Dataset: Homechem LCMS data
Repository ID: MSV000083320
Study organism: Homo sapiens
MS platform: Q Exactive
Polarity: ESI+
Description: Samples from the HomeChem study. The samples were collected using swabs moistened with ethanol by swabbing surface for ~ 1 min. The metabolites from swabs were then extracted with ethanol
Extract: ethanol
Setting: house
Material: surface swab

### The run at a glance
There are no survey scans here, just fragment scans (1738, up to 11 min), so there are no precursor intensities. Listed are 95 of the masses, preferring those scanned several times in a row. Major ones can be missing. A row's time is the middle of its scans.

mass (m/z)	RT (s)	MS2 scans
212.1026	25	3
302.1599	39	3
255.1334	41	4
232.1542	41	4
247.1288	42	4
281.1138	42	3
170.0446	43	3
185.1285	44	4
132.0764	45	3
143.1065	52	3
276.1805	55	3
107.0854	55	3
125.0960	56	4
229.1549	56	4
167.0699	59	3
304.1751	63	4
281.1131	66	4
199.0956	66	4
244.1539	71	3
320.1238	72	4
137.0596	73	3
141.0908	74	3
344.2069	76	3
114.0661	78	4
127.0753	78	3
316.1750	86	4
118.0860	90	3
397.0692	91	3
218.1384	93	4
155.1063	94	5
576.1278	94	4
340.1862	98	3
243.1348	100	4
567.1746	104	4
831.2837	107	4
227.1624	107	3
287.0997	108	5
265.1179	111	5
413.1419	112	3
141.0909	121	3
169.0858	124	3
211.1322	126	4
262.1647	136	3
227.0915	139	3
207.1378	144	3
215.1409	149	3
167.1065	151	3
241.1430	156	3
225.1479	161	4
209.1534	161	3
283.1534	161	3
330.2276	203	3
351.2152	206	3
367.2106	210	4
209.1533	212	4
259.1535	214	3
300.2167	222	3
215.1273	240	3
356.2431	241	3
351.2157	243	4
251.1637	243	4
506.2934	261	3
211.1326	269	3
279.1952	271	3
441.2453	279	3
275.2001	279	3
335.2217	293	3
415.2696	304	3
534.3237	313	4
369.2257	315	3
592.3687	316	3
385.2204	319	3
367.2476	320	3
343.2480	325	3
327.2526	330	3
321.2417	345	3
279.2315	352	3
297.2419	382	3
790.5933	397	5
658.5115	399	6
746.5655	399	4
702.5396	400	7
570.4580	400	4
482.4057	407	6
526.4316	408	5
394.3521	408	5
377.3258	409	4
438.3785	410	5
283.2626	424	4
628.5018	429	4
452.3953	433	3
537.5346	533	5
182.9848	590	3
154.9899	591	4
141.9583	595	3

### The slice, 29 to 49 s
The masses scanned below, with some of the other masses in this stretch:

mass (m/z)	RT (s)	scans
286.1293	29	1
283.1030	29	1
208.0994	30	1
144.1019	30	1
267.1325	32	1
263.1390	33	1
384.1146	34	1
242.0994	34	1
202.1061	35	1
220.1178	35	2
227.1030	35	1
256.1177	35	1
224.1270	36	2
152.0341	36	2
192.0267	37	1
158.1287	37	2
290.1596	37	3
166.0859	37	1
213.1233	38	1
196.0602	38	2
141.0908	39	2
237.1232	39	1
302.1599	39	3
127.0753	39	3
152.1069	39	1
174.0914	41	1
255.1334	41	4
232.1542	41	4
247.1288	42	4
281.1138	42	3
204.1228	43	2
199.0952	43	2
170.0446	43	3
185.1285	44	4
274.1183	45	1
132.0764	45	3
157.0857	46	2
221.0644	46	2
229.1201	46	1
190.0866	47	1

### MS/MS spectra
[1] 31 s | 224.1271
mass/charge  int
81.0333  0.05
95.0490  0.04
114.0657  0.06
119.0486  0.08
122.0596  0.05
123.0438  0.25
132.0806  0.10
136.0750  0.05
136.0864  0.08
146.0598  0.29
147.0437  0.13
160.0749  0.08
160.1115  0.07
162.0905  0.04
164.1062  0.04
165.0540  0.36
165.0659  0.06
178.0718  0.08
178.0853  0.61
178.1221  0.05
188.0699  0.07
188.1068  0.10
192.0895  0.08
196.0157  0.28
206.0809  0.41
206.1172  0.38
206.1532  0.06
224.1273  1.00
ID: Ion formula probably C12H18NO3+.
Fragment ions:
81.0333 C5H5O+
95.0490 C6H7O+
119.0486 C8H7O+
122.0596 C7H8NO+
123.0438 C7H7O2+
132.0806 C9H10N+ (C3H8O3 lost)
136.0750 C8H10NO+ (C4H8O2 lost)
146.0598 C9H8NO+
147.0437 C9H7O2+
160.0749 C10H10NO+
160.1115 C11H14N+ (CH2O2 + H2O lost)
162.0905 C10H12NO+ (C2H6O2 lost)
164.1062 C10H14NO+ (C2H4O2 lost)
165.0540 C9H9O3+ (C3H9N lost)
178.0853 C10H12NO2+ (C2H6O lost)
178.1221 C11H16NO+ (CH2O2 lost)
188.1068 C12H14NO+ (2 H2O lost)
206.1172 C12H16NO2+ (H2O lost)
224.1273 precursor

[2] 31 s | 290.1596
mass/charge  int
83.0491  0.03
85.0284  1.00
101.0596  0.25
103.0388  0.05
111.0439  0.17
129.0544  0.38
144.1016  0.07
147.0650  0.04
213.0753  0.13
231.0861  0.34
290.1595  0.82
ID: Ion formula C13H24NO6+; adduct and structure open.
Fragment ions:
85.0284 C4H5O2+
101.0596 C5H9O2+
103.0388 C4H7O3+
111.0439 C6H7O2+
129.0544 C6H9O3+
144.1016 C7H14NO2+
213.0753 C10H13O5+
231.0861 C10H15O6+ (C3H9N lost)
290.1595 precursor

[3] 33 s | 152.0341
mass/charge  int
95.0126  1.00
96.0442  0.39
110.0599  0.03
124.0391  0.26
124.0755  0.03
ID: Ion formula C7H6NO3+; adduct and structure open.
Fragment ions:
95.0126 C5H3O2+ (C2H3NO lost)
96.0442 C5H6NO+ (C2O2 lost)
124.0391 C6H6NO2+ (CO lost)

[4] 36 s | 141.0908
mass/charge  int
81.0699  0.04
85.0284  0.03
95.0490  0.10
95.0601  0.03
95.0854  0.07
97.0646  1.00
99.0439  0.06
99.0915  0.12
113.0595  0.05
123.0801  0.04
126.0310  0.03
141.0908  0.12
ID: Ion formula C8H13O2+; adduct and structure open.
Fragment ions:
81.0699 C6H9+ (C2H4O2 lost)
95.0490 C6H7O+ (C2H6O lost)
95.0854 C7H11+ (CH2O2 lost)
97.0646 C6H9O+ (C2H4O lost)
99.0439 C5H7O2+ (C3H6 lost)
113.0595 C6H9O2+ (C2H4 lost)
141.0908 precursor

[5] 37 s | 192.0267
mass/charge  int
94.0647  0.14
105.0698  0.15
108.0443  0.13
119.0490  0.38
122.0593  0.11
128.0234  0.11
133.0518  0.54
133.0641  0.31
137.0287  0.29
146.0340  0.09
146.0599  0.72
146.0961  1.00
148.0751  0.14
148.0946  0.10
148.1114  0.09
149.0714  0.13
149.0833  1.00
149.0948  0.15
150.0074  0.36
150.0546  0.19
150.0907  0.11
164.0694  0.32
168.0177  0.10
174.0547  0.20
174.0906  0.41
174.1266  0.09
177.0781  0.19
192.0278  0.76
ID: Ion formula C7H7NNaO4+; adduct and structure open. This ion alone may not settle the call.

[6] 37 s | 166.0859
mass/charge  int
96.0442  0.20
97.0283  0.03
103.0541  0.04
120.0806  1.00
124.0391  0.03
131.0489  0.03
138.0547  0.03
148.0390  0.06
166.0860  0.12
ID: Neutral formula C9H11NO2 ([M+H]+); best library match Phenylalanine, SMILES NC(Cc1ccccc1)C(=O)O.
Fragment ions:
103.0541 C8H7+ (CH5NO2 lost)
120.0806 C8H10N+ (CH2O2 lost)
131.0489 C9H7O+ (H2O + NH3 lost)
166.0860 precursor

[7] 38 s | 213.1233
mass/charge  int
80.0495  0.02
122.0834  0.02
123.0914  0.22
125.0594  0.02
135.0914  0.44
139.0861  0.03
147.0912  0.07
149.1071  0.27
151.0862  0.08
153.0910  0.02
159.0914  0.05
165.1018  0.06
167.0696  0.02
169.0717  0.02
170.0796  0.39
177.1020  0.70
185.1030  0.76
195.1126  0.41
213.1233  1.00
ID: C10H17N2O3+; most likely C10H16N2O3 as [M+H]+. No structure assigned.
Fragment ions:
123.0914 C7H11N2+ (C3H6O3 lost)
147.0912 C9H11N2+
149.1071 C9H13N2+ (CH2O2 + H2O lost)
151.0862 C8H11N2O+ (C2H6O2 lost)
159.0914 C10H11N2+ (3 H2O lost)
165.1018 C9H13N2O+ (CH4O2 lost)
177.1020 C10H13N2O+ (2 H2O lost)
195.1126 C10H15N2O2+ (H2O lost)
213.1233 precursor

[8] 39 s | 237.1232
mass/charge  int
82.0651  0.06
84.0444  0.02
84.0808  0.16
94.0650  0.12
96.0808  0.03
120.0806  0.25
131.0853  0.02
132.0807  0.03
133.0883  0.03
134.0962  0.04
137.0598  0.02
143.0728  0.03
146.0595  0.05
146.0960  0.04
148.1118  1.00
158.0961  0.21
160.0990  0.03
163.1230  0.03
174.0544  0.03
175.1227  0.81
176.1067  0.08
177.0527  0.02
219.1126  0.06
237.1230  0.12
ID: Ion formula C12H17N2O3+; adduct and structure open.
Fragment ions:
82.0651 C5H8N+
84.0808 C5H10N+
94.0650 C6H8N+
120.0806 C8H10N+
134.0962 C9H12N+
146.0595 C9H8NO+ (C3H9NO2 lost)
146.0960 C10H12N+ (C2H5NO3 lost)
148.1118 C10H14N+ (C2H3NO3 lost)
158.0961 C11H12N+ (CH5NO3 lost)
175.1227 C11H15N2+ (CH2O3 lost)
176.1067 C11H14NO+ (CH3NO2 lost)
219.1126 C12H15N2O2+ (H2O lost)
237.1230 precursor
Ranked candidates for C12H18N2O4 [M+H-H2O]+:
pyrraline, NC(CCCCn1c(C=O)ccc1CO)C(=O)O, p=25%
other, p=75%

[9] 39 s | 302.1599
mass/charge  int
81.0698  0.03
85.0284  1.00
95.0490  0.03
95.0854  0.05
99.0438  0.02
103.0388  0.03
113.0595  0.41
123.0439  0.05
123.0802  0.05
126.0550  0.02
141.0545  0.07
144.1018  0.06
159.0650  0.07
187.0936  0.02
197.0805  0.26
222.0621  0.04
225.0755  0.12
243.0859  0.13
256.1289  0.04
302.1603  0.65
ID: Level 3: CAR 7:2;O2 | C14H23NO6 | [M+H]+.
Fragment ions:
85.0284 C4H5O2+
95.0854 C7H11+
113.0595 C6H9O2+
123.0439 C7H7O2+
123.0802 C8H11O+
141.0545 C7H9O3+
144.1018 C7H14NO2+
159.0650 C7H11O4+
197.0805 C10H13O4+
225.0755 C11H13O5+
243.0859 C11H15O6+ (C3H9N lost)
302.1603 precursor

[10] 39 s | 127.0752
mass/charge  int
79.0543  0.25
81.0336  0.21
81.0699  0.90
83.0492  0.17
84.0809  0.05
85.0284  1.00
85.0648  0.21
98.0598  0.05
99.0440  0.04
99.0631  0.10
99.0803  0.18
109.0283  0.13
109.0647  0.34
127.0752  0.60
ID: Ion formula C7H11O2+; adduct and structure open.
Fragment ions:
79.0543 C6H7+ (CH4O2 lost)
81.0336 C5H5O+ (C2H6O lost)
81.0699 C6H9+ (CH2O2 lost)
83.0492 C5H7O+ (C2H4O lost)
85.0284 C4H5O2+ (C3H6 lost)
85.0648 C5H9O+ (C2H2O lost)
99.0803 C6H11O+ (CO lost)
109.0647 C7H9O+ (H2O lost)
127.0752 precursor

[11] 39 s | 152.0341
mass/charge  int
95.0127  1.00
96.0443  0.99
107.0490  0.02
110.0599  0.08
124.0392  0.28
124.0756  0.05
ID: Ion formula C7H6NO3+; adduct and structure open.
Fragment ions:
95.0127 C5H3O2+ (C2H3NO lost)
96.0443 C5H6NO+ (C2O2 lost)
124.0392 C6H6NO2+ (CO lost)

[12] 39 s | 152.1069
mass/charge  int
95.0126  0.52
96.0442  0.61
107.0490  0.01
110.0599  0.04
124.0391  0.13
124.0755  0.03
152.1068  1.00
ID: C9H14NO+; most likely C9H13NO as [M+H]+. No structure assigned.

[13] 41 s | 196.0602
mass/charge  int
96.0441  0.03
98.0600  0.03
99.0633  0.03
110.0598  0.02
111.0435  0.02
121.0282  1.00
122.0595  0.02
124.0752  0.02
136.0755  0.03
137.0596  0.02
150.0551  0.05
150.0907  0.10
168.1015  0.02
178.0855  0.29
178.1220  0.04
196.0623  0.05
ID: Ion formula C9H10NO4+; adduct and structure open.
Fragment ions:
121.0282 C7H5O2+ (C2H5NO2 lost)
150.0551 C8H8NO2+ (CH2O2 lost)
196.0623 precursor

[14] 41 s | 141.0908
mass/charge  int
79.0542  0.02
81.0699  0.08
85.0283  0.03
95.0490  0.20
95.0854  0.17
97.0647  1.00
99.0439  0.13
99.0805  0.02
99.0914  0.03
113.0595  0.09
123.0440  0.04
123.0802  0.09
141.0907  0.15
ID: Ion formula C8H13O2+; adduct and structure open.
Fragment ions:
81.0699 C6H9+ (C2H4O2 lost)
95.0490 C6H7O+ (C2H6O lost)
95.0854 C7H11+ (CH2O2 lost)
97.0647 C6H9O+ (C2H4O lost)
99.0439 C5H7O2+ (C3H6 lost)
113.0595 C6H9O2+ (C2H4 lost)
123.0802 C8H11O+ (H2O lost)
141.0907 precursor

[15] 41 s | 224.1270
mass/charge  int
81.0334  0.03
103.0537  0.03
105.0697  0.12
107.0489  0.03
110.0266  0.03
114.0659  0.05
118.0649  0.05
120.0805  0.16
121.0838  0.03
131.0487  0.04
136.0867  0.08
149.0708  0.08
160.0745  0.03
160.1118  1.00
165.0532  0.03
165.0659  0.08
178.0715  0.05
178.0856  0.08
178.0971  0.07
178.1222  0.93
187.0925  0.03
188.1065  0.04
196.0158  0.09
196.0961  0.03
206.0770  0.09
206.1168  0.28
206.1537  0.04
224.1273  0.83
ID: Ion formula C12H18NO3+; adduct and structure open.
Fragment ions:
105.0697 C8H9+
118.0649 C8H8N+
120.0805 C8H10N+
160.1118 C11H14N+ (CH2O2 + H2O lost)
178.0856 C10H12NO2+ (C2H6O lost)
178.1222 C11H16NO+ (CH2O2 lost)
206.1168 C12H16NO2+ (H2O lost)
224.1273 precursor

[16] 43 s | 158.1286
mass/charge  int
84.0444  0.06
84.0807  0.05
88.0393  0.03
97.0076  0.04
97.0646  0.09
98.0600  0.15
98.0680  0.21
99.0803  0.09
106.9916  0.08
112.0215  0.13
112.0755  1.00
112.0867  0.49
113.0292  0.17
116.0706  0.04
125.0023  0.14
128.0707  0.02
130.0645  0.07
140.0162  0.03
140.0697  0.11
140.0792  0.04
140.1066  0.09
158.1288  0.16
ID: C7H16N3O+; most likely C7H15N3O as [M+H]+. No structure assigned.
Fragment ions:
84.0444 C4H6NO+ (C3H10N2 lost)
84.0807 C5H10N+ (C2H6N2O lost)
97.0646 C6H9O+ (CH7N3 lost)
98.0600 C5H8NO+ (C2H8N2 lost)
99.0803 C6H11O+ (CH5N3 lost)
112.0755 C6H10NO+ (CH6N2 lost)
112.0867 C5H10N3+ (C2H6O lost)
158.1288 precursor

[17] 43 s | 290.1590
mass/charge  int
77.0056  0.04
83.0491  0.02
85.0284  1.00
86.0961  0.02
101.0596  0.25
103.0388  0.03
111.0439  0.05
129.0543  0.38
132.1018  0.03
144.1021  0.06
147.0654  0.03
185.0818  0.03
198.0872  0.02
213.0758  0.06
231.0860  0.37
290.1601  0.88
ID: Level 3: CAR 6:1;O2 | C13H23NO6 | [M+H]+. Only the carbons, unsaturation and extra oxygens of the chain are known.
Fragment ions:
85.0284 C4H5O2+
101.0596 C5H9O2+
111.0439 C6H7O2+
129.0543 C6H9O3+
144.1021 C7H14NO2+
213.0758 C10H13O5+
231.0860 C10H15O6+ (C3H9N lost)
290.1601 precursor

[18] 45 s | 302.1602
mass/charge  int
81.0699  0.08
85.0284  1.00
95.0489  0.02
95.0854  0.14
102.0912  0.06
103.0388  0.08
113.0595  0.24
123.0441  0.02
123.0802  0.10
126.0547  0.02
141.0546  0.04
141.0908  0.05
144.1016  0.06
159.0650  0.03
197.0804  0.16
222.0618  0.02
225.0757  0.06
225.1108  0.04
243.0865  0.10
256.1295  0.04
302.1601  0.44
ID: [M+H]+ of CAR 7:2;O2, C14H23NO6 (rule-based lipid annotation).
Fragment ions:
81.0699 C6H9+
85.0284 C4H5O2+
95.0854 C7H11+
102.0912 C5H12NO+
103.0388 C4H7O3+
113.0595 C6H9O2+
123.0802 C8H11O+
141.0546 C7H9O3+
141.0908 C8H13O2+
144.1016 C7H14NO2+
197.0804 C10H13O4+
225.0757 C11H13O5+
243.0865 C11H15O6+ (C3H9N lost)
302.1601 precursor

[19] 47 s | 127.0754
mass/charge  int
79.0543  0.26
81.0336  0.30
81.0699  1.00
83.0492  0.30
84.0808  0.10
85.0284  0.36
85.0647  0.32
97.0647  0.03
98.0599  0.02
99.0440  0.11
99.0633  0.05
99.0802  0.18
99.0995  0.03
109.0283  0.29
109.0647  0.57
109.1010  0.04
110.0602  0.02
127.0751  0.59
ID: Ion formula C7H11O2+; adduct and structure open.
Fragment ions:
79.0543 C6H7+ (CH4O2 lost)
81.0336 C5H5O+ (C2H6O lost)
81.0699 C6H9+ (CH2O2 lost)
83.0492 C5H7O+ (C2H4O lost)
85.0284 C4H5O2+ (C3H6 lost)
85.0647 C5H9O+ (C2H2O lost)
99.0440 C5H7O2+ (C2H4 lost)
99.0802 C6H11O+ (CO lost)
109.0647 C7H9O+ (H2O lost)
127.0751 precursor

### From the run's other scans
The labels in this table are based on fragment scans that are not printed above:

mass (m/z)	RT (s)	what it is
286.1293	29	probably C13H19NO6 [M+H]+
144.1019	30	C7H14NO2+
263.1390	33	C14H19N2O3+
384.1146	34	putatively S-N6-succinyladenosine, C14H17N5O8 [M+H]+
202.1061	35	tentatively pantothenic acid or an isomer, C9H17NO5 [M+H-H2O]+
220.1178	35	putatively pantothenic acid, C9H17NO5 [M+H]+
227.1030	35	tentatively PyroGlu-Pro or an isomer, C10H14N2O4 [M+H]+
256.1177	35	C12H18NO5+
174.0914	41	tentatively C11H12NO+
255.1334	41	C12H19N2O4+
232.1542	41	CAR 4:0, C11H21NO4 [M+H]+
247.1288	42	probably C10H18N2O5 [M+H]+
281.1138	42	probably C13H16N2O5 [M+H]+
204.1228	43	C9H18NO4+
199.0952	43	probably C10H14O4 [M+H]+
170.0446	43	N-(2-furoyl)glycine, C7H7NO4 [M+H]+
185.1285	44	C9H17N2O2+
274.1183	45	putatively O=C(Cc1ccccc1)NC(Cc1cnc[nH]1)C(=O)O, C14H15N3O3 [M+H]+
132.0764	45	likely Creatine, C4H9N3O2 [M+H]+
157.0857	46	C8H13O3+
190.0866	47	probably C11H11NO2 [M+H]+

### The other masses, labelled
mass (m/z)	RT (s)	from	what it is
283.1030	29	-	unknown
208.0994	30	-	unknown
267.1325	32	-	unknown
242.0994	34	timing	probably [M+Na]+ of the molecule that gives 220.1178 (putatively pantothenic acid)
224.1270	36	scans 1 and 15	tentatively C12H18NO3+
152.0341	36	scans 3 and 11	C7H6NO3+
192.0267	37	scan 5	probably C7H7NNaO4+
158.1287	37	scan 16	probably C7H15N3O [M+H]+
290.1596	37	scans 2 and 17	CAR 6:1;O2, C13H23NO6 [M+H]+
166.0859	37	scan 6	putatively Phenylalanine, C9H11NO2 [M+H]+
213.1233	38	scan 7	probably C10H16N2O3 [M+H]+
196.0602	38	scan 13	C9H10NO4+
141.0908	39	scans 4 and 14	C8H13O2+
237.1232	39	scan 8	C12H17N2O3+
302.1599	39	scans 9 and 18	CAR 7:2;O2, C14H23NO6 [M+H]+
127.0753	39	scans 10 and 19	C7H11O2+
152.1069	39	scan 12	probably C9H13NO [M+H]+
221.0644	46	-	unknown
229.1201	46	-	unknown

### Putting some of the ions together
- At 35 s, 2 masses probably come from one molecule, putatively pantothenic acid (C9H17NO5): 220.1178 [M+H]+ and 242.0994 [M+Na]+.